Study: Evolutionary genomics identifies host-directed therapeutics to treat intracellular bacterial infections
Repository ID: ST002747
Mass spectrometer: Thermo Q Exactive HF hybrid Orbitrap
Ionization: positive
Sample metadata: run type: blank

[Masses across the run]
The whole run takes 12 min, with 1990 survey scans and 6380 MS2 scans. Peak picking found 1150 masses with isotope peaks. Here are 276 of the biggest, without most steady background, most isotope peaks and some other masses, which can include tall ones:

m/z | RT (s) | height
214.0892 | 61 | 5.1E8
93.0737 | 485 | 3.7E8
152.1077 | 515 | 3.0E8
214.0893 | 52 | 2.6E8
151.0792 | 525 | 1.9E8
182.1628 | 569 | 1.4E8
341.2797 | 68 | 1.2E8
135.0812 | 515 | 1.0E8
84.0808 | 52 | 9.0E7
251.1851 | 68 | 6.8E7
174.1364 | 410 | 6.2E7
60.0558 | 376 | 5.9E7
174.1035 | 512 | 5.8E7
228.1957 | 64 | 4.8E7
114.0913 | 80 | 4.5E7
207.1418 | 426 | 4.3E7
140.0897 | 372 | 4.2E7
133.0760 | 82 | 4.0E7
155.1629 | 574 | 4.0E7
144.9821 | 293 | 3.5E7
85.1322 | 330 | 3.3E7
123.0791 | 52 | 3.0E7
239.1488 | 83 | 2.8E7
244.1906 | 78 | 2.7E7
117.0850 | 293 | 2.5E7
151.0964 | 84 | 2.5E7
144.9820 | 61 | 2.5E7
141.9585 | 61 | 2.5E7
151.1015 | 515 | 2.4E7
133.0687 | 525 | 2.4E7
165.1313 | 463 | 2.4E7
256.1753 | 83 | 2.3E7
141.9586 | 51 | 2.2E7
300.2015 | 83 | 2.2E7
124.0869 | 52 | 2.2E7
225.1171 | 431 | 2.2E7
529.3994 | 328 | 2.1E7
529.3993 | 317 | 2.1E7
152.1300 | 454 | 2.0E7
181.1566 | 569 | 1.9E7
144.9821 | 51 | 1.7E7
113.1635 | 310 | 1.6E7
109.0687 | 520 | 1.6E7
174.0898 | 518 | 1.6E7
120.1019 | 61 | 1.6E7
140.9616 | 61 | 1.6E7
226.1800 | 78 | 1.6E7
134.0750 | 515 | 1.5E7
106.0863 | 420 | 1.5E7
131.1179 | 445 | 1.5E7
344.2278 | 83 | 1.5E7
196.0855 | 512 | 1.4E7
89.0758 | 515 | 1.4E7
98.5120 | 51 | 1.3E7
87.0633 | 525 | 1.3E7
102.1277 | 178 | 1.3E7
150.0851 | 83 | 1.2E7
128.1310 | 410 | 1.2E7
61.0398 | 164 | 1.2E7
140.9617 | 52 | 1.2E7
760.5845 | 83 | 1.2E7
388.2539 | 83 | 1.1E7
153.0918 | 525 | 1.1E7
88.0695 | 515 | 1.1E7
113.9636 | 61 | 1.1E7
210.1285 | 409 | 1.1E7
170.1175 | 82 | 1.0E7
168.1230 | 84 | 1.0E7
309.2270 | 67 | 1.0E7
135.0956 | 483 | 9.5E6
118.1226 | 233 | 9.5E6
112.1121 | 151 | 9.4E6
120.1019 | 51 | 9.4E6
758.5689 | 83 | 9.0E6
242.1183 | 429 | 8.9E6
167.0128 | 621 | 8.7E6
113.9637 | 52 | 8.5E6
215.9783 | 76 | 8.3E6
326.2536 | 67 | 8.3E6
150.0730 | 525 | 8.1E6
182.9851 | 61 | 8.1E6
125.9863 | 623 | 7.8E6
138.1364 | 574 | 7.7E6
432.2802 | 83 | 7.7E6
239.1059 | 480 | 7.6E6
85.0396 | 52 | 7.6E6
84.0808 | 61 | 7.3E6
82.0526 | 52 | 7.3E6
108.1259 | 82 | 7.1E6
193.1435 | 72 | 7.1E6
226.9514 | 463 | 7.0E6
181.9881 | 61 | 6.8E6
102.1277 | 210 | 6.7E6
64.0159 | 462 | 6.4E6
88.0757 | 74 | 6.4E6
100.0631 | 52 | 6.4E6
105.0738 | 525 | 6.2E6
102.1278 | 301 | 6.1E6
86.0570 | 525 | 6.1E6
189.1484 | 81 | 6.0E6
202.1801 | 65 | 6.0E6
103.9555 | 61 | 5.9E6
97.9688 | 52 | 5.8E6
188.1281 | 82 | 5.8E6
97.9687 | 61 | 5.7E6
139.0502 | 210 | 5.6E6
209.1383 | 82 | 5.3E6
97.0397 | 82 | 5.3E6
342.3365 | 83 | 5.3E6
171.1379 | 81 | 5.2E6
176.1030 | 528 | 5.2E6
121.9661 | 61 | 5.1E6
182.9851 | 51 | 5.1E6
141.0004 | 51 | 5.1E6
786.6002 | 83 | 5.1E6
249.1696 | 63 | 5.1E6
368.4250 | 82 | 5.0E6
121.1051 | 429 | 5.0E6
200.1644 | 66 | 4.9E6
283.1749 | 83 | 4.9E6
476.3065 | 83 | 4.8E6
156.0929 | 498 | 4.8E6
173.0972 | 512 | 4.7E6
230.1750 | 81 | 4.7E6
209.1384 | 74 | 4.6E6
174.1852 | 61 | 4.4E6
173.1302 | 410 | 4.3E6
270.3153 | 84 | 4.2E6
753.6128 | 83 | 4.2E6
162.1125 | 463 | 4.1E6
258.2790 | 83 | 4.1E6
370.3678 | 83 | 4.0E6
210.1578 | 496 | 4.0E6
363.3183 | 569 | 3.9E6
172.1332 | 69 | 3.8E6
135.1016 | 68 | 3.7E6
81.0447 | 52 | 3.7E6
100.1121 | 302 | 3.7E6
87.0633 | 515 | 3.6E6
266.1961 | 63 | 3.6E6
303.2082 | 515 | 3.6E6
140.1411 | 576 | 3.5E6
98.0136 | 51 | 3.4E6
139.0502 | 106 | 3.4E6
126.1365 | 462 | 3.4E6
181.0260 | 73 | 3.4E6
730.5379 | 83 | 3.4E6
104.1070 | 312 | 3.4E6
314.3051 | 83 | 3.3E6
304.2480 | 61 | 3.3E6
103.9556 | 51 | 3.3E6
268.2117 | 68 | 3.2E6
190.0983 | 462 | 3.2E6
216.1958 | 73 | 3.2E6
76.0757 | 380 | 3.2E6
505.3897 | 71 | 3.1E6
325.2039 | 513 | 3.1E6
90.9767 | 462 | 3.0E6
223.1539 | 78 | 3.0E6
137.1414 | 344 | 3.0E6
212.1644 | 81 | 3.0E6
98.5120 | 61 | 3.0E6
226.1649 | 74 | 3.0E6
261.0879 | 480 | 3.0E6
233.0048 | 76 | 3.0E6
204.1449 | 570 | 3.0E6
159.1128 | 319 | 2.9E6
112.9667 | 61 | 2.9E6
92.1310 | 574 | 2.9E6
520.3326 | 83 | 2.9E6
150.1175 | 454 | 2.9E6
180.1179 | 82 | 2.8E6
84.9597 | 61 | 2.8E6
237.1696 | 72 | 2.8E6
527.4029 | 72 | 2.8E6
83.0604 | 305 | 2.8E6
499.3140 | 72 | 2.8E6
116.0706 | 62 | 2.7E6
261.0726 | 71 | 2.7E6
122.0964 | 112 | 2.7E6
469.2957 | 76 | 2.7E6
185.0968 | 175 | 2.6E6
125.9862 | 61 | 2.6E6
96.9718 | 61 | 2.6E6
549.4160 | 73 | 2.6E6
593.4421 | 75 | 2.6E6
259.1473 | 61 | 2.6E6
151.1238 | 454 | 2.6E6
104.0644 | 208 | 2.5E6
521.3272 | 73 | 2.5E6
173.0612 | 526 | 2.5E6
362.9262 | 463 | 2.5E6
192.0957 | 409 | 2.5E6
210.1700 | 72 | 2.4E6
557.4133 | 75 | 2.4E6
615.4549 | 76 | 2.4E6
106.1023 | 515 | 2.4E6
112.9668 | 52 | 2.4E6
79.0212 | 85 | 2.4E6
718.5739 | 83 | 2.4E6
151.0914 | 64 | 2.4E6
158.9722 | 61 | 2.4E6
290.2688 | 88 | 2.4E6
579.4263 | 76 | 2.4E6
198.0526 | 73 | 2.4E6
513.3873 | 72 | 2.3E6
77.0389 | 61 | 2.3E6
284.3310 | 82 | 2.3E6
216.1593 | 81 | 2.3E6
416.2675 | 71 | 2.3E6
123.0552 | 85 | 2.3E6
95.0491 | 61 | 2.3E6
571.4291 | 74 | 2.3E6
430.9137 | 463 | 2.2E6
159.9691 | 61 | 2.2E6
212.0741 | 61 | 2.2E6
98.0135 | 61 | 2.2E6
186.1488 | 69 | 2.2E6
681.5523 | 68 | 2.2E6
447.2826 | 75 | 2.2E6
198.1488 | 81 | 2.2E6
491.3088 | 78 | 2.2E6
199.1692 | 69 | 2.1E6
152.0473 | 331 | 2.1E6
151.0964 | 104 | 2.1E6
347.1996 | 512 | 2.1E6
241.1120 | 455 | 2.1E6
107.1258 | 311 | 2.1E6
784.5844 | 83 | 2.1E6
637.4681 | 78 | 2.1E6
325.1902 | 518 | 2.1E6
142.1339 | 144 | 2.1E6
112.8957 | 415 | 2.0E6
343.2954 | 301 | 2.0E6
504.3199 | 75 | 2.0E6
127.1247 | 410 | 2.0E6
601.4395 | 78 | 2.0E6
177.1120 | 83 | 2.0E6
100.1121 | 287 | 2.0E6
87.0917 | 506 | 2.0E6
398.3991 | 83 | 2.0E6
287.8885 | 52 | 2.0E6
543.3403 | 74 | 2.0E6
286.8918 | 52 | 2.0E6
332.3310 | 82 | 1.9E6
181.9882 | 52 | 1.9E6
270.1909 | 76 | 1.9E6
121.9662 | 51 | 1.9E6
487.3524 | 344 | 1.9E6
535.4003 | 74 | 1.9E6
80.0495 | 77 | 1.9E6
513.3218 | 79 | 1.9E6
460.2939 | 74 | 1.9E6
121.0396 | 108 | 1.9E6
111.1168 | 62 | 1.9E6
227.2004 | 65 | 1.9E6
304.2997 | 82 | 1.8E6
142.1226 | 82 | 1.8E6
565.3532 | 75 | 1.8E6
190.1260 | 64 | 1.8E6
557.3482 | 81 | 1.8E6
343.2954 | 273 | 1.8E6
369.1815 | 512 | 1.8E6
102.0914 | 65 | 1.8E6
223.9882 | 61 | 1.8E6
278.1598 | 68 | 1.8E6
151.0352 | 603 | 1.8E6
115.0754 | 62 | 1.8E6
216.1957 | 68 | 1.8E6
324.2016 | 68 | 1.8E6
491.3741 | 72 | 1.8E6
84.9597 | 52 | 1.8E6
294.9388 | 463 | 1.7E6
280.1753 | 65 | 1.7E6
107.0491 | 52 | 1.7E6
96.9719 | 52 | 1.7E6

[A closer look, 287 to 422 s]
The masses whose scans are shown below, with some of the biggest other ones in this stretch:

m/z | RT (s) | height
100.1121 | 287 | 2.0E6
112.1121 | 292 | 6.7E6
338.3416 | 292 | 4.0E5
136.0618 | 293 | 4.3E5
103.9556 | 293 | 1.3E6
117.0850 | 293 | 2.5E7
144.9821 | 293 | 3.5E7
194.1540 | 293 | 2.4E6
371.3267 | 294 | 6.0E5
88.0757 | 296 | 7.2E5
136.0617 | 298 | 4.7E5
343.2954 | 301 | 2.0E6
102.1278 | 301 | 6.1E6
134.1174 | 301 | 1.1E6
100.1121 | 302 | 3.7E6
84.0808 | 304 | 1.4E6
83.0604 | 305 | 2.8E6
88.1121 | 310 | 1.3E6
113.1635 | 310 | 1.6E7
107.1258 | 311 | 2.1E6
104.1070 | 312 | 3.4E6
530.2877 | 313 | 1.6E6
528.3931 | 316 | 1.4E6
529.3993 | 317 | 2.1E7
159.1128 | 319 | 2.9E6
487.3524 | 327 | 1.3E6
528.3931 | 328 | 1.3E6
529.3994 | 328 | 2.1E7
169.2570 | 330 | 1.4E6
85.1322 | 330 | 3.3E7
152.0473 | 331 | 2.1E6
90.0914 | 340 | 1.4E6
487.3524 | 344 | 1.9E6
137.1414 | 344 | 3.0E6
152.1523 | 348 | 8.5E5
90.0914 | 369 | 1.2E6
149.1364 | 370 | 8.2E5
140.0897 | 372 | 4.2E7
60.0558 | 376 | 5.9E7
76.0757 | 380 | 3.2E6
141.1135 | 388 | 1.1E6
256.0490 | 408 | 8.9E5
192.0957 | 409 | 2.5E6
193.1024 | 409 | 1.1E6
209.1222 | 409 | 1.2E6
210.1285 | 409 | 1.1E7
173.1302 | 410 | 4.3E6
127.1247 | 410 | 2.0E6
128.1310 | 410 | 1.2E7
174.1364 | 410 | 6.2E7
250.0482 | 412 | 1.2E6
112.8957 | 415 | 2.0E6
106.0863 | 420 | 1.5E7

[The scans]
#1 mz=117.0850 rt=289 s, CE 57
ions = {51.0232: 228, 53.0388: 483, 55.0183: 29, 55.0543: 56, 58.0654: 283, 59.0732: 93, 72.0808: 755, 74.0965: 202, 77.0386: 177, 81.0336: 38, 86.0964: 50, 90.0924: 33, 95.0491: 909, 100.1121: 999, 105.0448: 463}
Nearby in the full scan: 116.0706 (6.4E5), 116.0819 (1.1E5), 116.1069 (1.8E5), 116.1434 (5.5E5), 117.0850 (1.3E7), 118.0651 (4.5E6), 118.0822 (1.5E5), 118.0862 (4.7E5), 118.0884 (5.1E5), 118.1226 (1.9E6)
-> Not annotated.

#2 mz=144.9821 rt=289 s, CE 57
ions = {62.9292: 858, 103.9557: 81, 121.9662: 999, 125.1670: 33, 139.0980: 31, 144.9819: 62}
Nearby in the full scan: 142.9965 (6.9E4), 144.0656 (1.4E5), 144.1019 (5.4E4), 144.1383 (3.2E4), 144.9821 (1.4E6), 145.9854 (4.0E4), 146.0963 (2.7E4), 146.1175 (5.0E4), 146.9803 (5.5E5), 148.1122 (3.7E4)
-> Reads as inorganic or metal-containing ion. Confidence 0.80.

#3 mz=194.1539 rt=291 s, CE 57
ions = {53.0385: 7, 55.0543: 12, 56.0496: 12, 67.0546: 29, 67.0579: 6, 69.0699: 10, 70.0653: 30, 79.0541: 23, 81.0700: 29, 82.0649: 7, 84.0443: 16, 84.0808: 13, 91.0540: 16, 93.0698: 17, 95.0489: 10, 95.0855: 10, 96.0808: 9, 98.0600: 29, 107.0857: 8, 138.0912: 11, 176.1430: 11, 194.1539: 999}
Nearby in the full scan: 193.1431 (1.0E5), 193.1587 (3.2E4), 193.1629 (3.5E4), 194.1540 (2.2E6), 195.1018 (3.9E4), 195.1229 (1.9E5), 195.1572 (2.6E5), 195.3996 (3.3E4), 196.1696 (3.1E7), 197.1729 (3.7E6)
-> Likely formula C12H19NO ([M+H]+, ion C12H20NO+). Confidence 0.86.
Peak assignments: 194.1539 C12H20NO+ precursor; 176.1430 C12H18N+ (loss of H2O); 138.0912 C8H12NO+ (loss of C4H8); 107.0857 C8H11+ (loss of C4H9NO); 98.0600 C5H8NO+ (loss of C7H12); 96.0808 C6H10N+ (loss of C6H10O); 95.0855 C7H11+ (loss of C5H9NO); 95.0489 C6H7O+ (loss of C6H13N); 93.0698 C7H9+; 91.0540 C7H7+; 84.0808 C5H10N+; 84.0443 C4H6NO+; 82.0649 C5H8N+; 81.0700 C6H9+; 79.0541 C6H7+; 70.0653 C4H8N+; 69.0699 C5H9+; 67.0546 C5H7+; 56.0496 C3H6N+; 55.0543 C4H7+; 53.0385 C4H5+
Structure candidates for C12H19NO [M+H]+, most likely first: 1-azatricyclo[7.3.1.05,13]tridecan-2-one, O=C1CCC2CCCC3CCCN1C32, p=15%; 4-methyl-9-azatricyclo[7.3.0.03,5]dodecan-8-one, CC1C2CCC(=O)N3CCCC3CC12, p=6%; C=CCC1CCCC(=O)N2CCCC12, p=5%; other, p=74%

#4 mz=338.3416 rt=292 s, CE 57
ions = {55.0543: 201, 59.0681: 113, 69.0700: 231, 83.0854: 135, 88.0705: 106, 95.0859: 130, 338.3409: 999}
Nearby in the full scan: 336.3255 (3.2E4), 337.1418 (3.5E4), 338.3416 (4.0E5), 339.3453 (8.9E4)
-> Composition C22H44NO+; not identified further. Confidence 1.00.
Peak assignments: 338.3409 C22H44NO+ precursor; 95.0859 C7H11+; 83.0854 C6H11+; 69.0700 C5H9+; 55.0543 C4H7+

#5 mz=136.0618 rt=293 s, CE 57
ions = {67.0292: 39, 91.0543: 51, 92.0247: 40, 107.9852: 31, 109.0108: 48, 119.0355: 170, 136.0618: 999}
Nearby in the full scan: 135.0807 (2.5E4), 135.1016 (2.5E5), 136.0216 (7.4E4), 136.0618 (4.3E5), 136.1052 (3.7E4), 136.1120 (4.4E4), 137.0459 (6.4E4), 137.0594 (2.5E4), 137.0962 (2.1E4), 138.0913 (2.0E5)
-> Composition C5H6N5+; not identified further. Confidence 1.00. Class: Imidazopyrimidines.
Peak assignments: 136.0618 C5H6N5+ precursor; 119.0355 C5H3N4+ (loss of NH3); 92.0247 C4H2N3+ (loss of CH4N2); 67.0292 C3H3N2+ (loss of C2H3N3)

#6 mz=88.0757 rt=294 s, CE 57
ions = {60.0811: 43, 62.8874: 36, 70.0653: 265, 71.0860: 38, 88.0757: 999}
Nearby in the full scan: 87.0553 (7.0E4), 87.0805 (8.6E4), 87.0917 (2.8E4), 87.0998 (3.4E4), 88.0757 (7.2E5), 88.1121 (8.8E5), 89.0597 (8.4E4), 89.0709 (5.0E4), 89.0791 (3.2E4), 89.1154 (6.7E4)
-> Likely formula C4H9NO ([M+H]+, ion C4H10NO+). Confidence 0.96.
Peak assignments: 88.0757 C4H10NO+ precursor; 70.0653 C4H8N+ (loss of H2O); 60.0811 C3H10N+ (loss of CO)
Structure candidates for C4H9NO [M+H]+, most likely first: Morpholine, C1COCCN1, p=9%; 2-(1-Aziridinyl)ethanol, OCCN1CC1, p=8%; Isobutyramide, CC(C)C(N)=O, p=5%; other, p=78%

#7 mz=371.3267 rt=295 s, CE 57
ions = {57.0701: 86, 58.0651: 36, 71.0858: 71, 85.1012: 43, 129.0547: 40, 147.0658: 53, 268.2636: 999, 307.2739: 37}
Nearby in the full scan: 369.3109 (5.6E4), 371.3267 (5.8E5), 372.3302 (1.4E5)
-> Composition C21H43N2O3+; not identified further. Confidence 1.00. Class: Carboxylic acids and derivatives.
Peak assignments: 268.2636 C17H34NO+; 85.1012 C6H13+; 71.0858 C5H11+; 57.0701 C4H9+

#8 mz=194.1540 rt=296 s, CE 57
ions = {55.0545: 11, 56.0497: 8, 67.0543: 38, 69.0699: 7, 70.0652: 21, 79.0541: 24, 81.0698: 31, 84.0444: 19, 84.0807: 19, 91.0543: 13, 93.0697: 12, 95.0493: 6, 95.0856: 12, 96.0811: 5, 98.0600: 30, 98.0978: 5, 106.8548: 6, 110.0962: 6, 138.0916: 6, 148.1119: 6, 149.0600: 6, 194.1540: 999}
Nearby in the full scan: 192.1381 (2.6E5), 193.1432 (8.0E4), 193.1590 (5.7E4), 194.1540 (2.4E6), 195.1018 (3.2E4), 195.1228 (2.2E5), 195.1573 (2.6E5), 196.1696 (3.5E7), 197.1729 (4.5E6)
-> Likely formula C12H19NO ([M+H]+, ion C12H20NO+). Confidence 0.85.
Peak assignments: 194.1540 C12H20NO+ precursor; 148.1119 C10H14N+ (loss of C2H6O); 138.0916 C8H12NO+ (loss of C4H8); 110.0962 C7H12N+ (loss of C5H8O); 98.0600 C5H8NO+ (loss of C7H12); 96.0811 C6H10N+ (loss of C6H10O); 95.0856 C7H11+ (loss of C5H9NO); 95.0493 C6H7O+ (loss of C6H13N); 93.0697 C7H9+; 91.0543 C7H7+; 84.0807 C5H10N+; 84.0444 C4H6NO+; 81.0698 C6H9+; 79.0541 C6H7+; 70.0652 C4H8N+; 69.0699 C5H9+; 67.0543 C5H7+; 56.0497 C3H6N+; 55.0545 C4H7+
Structure candidates for C12H19NO [M+H]+, most likely first: 1-azatricyclo[7.3.1.05,13]tridecan-2-one, O=C1CCC2CCCC3CCCN1C32, p=15%; 4-methyl-9-azatricyclo[7.3.0.03,5]dodecan-8-one, CC1C2CCC(=O)N3CCCC3CC12, p=6%; C=CCC1CCCC(=O)N2CCCC12, p=5%; other, p=74%

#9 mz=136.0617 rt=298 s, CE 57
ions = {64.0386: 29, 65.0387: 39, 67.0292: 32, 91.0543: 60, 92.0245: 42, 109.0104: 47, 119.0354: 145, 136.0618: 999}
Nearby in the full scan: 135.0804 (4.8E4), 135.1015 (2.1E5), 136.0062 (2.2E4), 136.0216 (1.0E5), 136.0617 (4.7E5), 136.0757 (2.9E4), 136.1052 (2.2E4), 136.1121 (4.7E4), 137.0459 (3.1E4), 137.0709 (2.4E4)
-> Composition C5H6N5+; not identified further. Confidence 1.00. Class: Imidazopyrimidines.
Peak assignments: 136.0618 C5H6N5+ precursor; 119.0354 C5H3N4+ (loss of NH3); 92.0245 C4H2N3+ (loss of CH4N2); 67.0292 C3H3N2+ (loss of C2H3N3)

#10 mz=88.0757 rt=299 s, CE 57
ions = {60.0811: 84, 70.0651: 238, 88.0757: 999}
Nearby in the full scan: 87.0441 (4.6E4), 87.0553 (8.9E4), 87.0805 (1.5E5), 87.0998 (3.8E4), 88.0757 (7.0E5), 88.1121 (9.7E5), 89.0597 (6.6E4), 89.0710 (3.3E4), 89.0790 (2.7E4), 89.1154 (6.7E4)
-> Likely formula C4H9NO ([M+H]+, ion C4H10NO+). Confidence 0.86. The spectrum may be mixed.
Peak assignments: 88.0757 C4H10NO+ precursor; 70.0651 C4H8N+ (loss of H2O); 60.0811 C3H10N+ (loss of CO)
Structure candidates for C4H9NO [M+H]+, most likely first: Isobutyramide, CC(C)C(N)=O, p=11%; Butyramide, CCCC(N)=O, p=4%; other, p=85%

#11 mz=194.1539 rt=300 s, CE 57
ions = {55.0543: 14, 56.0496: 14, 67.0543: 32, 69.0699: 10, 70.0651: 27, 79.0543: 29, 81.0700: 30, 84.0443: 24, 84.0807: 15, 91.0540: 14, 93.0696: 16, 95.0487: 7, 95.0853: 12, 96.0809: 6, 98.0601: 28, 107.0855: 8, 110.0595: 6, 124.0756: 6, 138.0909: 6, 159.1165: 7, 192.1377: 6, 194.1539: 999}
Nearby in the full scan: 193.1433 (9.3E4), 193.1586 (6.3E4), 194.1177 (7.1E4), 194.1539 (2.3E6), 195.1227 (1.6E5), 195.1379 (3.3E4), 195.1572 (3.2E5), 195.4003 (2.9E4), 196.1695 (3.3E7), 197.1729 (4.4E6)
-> Likely formula C12H19NO ([M+H]+, ion C12H20NO+). Confidence 0.86.
Peak assignments: 194.1539 C12H20NO+ precursor; 159.1165 C12H15+ (loss of H2O + NH3); 138.0909 C8H12NO+ (loss of C4H8); 124.0756 C7H10NO+ (loss of C5H10); 110.0595 C6H8NO+ (loss of C6H12); 107.0855 C8H11+ (loss of C4H9NO); 98.0601 C5H8NO+ (loss of C7H12); 96.0809 C6H10N+ (loss of C6H10O); 95.0853 C7H11+ (loss of C5H9NO); 95.0487 C6H7O+ (loss of C6H13N); 93.0696 C7H9+; 91.0540 C7H7+; 84.0807 C5H10N+; 84.0443 C4H6NO+; 81.0700 C6H9+; 79.0543 C6H7+; 70.0651 C4H8N+; 69.0699 C5H9+; 67.0543 C5H7+; 56.0496 C3H6N+; 55.0543 C4H7+
Structure candidates for C12H19NO [M+H]+, most likely first: 1-azatricyclo[7.3.1.05,13]tridecan-2-one, O=C1CCC2CCCC3CCCN1C32, p=15%; 4-methyl-9-azatricyclo[7.3.0.03,5]dodecan-8-one, CC1C2CCC(=O)N3CCCC3CC12, p=6%; C=CCC1CCCC(=O)N2CCCC12, p=5%; other, p=74%

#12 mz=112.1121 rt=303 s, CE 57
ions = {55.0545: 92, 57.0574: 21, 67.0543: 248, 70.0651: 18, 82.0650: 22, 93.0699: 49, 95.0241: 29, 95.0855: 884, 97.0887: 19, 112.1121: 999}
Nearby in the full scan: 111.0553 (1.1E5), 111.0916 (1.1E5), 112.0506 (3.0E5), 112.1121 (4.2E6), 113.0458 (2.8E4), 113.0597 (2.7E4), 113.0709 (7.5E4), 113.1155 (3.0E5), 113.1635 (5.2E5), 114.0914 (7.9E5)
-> Composition C7H14N+; not identified further. Confidence 1.00.
Peak assignments: 112.1121 C7H14N+ precursor; 95.0855 C7H11+ (loss of NH3); 67.0543 C5H7+ (loss of C2H7N); 55.0545 C4H7+ (loss of C3H7N)

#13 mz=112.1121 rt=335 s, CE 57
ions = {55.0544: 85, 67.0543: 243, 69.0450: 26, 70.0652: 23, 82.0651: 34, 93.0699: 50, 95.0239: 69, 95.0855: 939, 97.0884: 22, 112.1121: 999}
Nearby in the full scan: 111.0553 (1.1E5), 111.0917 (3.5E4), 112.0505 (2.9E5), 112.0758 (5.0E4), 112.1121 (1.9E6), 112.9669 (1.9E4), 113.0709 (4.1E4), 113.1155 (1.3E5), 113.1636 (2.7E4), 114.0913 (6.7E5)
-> Composition C7H14N+; not identified further. Confidence 1.00.
Peak assignments: 112.1121 C7H14N+ precursor; 95.0855 C7H11+ (loss of NH3); 67.0543 C5H7+ (loss of C2H7N); 55.0544 C4H7+ (loss of C3H7N)

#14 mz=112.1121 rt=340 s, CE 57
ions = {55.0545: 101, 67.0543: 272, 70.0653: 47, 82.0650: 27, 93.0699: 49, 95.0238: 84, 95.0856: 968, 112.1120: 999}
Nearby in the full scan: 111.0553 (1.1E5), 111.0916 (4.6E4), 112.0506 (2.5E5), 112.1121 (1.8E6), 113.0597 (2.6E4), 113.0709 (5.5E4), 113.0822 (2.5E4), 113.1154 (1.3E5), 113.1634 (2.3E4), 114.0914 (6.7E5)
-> Composition C7H14N+; not identified further. Confidence 1.00.
Peak assignments: 112.1120 C7H14N+ precursor; 95.0856 C7H11+ (loss of NH3); 70.0653 C4H8N+ (loss of C3H6); 67.0543 C5H7+ (loss of C2H7N); 55.0545 C4H7+ (loss of C3H7N)

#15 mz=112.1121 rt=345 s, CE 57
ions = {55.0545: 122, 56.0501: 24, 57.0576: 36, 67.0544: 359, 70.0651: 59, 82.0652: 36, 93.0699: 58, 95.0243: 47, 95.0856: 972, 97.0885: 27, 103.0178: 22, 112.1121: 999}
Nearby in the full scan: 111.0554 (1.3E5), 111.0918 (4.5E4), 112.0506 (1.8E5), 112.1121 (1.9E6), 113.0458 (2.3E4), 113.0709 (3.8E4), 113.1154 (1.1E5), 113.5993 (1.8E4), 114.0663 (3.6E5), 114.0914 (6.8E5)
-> Composition C7H14N+; not identified further. Confidence 1.00.
Peak assignments: 112.1121 C7H14N+ precursor; 95.0856 C7H11+ (loss of NH3); 70.0651 C4H8N+ (loss of C3H6); 67.0544 C5H7+ (loss of C2H7N); 55.0545 C4H7+ (loss of C3H7N)

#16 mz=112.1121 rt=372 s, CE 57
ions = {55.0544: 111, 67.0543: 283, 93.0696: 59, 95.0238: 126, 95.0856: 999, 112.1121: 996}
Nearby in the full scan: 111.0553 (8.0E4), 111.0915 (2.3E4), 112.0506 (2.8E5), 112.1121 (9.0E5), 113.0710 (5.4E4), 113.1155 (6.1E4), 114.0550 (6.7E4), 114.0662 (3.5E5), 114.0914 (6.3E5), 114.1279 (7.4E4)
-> Composition C7H14N+; not identified further. Confidence 1.00.
Peak assignments: 112.1121 C7H14N+ precursor; 95.0856 C7H11+ (loss of NH3); 67.0543 C5H7+ (loss of C2H7N); 55.0544 C4H7+ (loss of C3H7N)

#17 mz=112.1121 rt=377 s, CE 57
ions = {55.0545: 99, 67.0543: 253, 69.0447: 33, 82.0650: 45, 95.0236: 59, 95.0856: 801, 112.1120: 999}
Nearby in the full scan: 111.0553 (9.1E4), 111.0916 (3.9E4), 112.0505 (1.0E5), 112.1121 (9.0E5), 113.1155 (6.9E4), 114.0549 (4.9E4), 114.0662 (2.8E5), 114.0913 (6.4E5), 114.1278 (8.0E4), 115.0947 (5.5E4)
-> Composition C7H14N+; not identified further. Confidence 1.00.
Peak assignments: 112.1120 C7H14N+ precursor; 95.0856 C7H11+ (loss of NH3); 82.0650 C5H8N+ (loss of C2H6); 67.0543 C5H7+ (loss of C2H7N); 55.0545 C4H7+ (loss of C3H7N)

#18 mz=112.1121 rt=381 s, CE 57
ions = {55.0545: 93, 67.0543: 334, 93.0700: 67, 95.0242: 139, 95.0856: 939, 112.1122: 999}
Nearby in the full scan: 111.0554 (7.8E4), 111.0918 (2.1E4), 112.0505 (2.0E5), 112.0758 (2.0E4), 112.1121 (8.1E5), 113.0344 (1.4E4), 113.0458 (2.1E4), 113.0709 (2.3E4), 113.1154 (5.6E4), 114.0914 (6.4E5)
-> Composition C7H14N+; not identified further. Confidence 1.00.
Peak assignments: 112.1122 C7H14N+ precursor; 95.0856 C7H11+ (loss of NH3); 67.0543 C5H7+ (loss of C2H7N); 55.0545 C4H7+ (loss of C3H7N)

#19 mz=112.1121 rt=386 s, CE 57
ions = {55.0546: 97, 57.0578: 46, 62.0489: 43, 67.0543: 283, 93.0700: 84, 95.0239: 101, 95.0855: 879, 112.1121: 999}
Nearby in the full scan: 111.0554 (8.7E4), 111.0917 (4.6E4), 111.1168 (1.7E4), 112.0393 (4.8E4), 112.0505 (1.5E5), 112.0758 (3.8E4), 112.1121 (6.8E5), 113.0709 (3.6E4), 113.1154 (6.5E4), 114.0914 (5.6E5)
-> Composition C7H14N+; not identified further. Confidence 1.00.
Peak assignments: 112.1121 C7H14N+ precursor; 95.0855 C7H11+ (loss of NH3); 67.0543 C5H7+ (loss of C2H7N); 55.0546 C4H7+ (loss of C3H7N)

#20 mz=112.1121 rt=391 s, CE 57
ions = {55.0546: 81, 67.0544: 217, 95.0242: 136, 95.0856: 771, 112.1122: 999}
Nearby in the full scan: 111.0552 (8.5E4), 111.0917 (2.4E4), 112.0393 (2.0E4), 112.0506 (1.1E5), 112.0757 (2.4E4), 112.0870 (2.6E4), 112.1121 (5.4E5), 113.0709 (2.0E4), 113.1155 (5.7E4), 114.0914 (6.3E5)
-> Composition C7H14N+; not identified further. Confidence 1.00.
Peak assignments: 112.1122 C7H14N+ precursor; 95.0856 C7H11+ (loss of NH3); 67.0544 C5H7+ (loss of C2H7N); 55.0546 C4H7+ (loss of C3H7N)

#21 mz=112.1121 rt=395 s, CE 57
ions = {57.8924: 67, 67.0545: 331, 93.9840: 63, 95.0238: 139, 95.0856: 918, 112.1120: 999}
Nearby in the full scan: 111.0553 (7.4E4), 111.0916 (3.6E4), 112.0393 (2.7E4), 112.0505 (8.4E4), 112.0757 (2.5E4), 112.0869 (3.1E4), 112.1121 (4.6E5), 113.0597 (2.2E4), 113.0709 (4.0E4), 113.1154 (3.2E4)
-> Composition C7H14N+; not identified further. Confidence 1.00.
Peak assignments: 112.1120 C7H14N+ precursor; 95.0856 C7H11+ (loss of NH3); 67.0545 C5H7+ (loss of C2H7N)

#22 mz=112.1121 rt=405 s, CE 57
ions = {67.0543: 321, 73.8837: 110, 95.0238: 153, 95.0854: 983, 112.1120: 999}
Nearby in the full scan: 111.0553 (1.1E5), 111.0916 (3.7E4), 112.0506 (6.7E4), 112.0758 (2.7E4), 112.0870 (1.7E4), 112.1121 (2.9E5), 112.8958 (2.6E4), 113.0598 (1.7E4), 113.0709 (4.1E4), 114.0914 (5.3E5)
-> Composition C7H14N+; not identified further. Confidence 1.00.
Peak assignments: 112.1120 C7H14N+ precursor; 95.0854 C7H11+ (loss of NH3); 67.0543 C5H7+ (loss of C2H7N)

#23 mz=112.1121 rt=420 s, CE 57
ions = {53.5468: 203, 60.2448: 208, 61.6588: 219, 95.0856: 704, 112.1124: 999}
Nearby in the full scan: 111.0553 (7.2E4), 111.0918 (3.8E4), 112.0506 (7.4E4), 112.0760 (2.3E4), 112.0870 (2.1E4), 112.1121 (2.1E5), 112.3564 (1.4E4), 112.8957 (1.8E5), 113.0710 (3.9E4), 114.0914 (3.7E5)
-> Composition C7H14N+; not identified further. This scan alone may not settle the call. Confidence 0.97.
Peak assignments: 112.1124 C7H14N+ precursor; 95.0856 C7H11+ (loss of NH3)

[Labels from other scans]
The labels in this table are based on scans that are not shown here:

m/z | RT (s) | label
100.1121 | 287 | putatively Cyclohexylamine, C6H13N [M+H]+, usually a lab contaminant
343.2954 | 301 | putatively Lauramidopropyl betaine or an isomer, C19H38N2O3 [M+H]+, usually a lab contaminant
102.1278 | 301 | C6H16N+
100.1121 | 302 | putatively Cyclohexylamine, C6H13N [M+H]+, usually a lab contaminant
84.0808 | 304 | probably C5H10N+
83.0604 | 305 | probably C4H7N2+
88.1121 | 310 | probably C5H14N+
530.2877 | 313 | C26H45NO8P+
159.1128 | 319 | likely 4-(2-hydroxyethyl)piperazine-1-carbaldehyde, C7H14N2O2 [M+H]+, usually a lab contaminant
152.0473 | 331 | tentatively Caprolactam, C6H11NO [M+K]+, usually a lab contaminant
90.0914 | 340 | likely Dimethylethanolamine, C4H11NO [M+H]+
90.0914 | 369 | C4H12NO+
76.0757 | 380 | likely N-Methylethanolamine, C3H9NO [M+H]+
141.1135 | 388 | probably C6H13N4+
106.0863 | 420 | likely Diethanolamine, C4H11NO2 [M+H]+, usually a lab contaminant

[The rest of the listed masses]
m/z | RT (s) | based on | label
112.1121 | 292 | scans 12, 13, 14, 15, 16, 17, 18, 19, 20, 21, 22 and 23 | C7H14N+
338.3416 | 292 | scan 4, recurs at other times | C22H44NO+ (perhaps background, or a peak's tail)
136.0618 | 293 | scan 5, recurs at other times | C5H6N5+ (perhaps background, or a peak's tail)
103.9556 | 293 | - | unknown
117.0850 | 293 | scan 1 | unknown
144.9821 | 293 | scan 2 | probably an inorganic or metal-containing ion
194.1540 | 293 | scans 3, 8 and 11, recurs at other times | probably C12H19NO [M+H]+ (perhaps background, or a peak's tail)
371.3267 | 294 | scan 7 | C21H43N2O3+
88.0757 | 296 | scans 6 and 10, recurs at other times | probably C4H9NO [M+H]+ (perhaps background, or a peak's tail)
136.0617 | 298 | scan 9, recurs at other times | C5H6N5+ (perhaps background, or a peak's tail)
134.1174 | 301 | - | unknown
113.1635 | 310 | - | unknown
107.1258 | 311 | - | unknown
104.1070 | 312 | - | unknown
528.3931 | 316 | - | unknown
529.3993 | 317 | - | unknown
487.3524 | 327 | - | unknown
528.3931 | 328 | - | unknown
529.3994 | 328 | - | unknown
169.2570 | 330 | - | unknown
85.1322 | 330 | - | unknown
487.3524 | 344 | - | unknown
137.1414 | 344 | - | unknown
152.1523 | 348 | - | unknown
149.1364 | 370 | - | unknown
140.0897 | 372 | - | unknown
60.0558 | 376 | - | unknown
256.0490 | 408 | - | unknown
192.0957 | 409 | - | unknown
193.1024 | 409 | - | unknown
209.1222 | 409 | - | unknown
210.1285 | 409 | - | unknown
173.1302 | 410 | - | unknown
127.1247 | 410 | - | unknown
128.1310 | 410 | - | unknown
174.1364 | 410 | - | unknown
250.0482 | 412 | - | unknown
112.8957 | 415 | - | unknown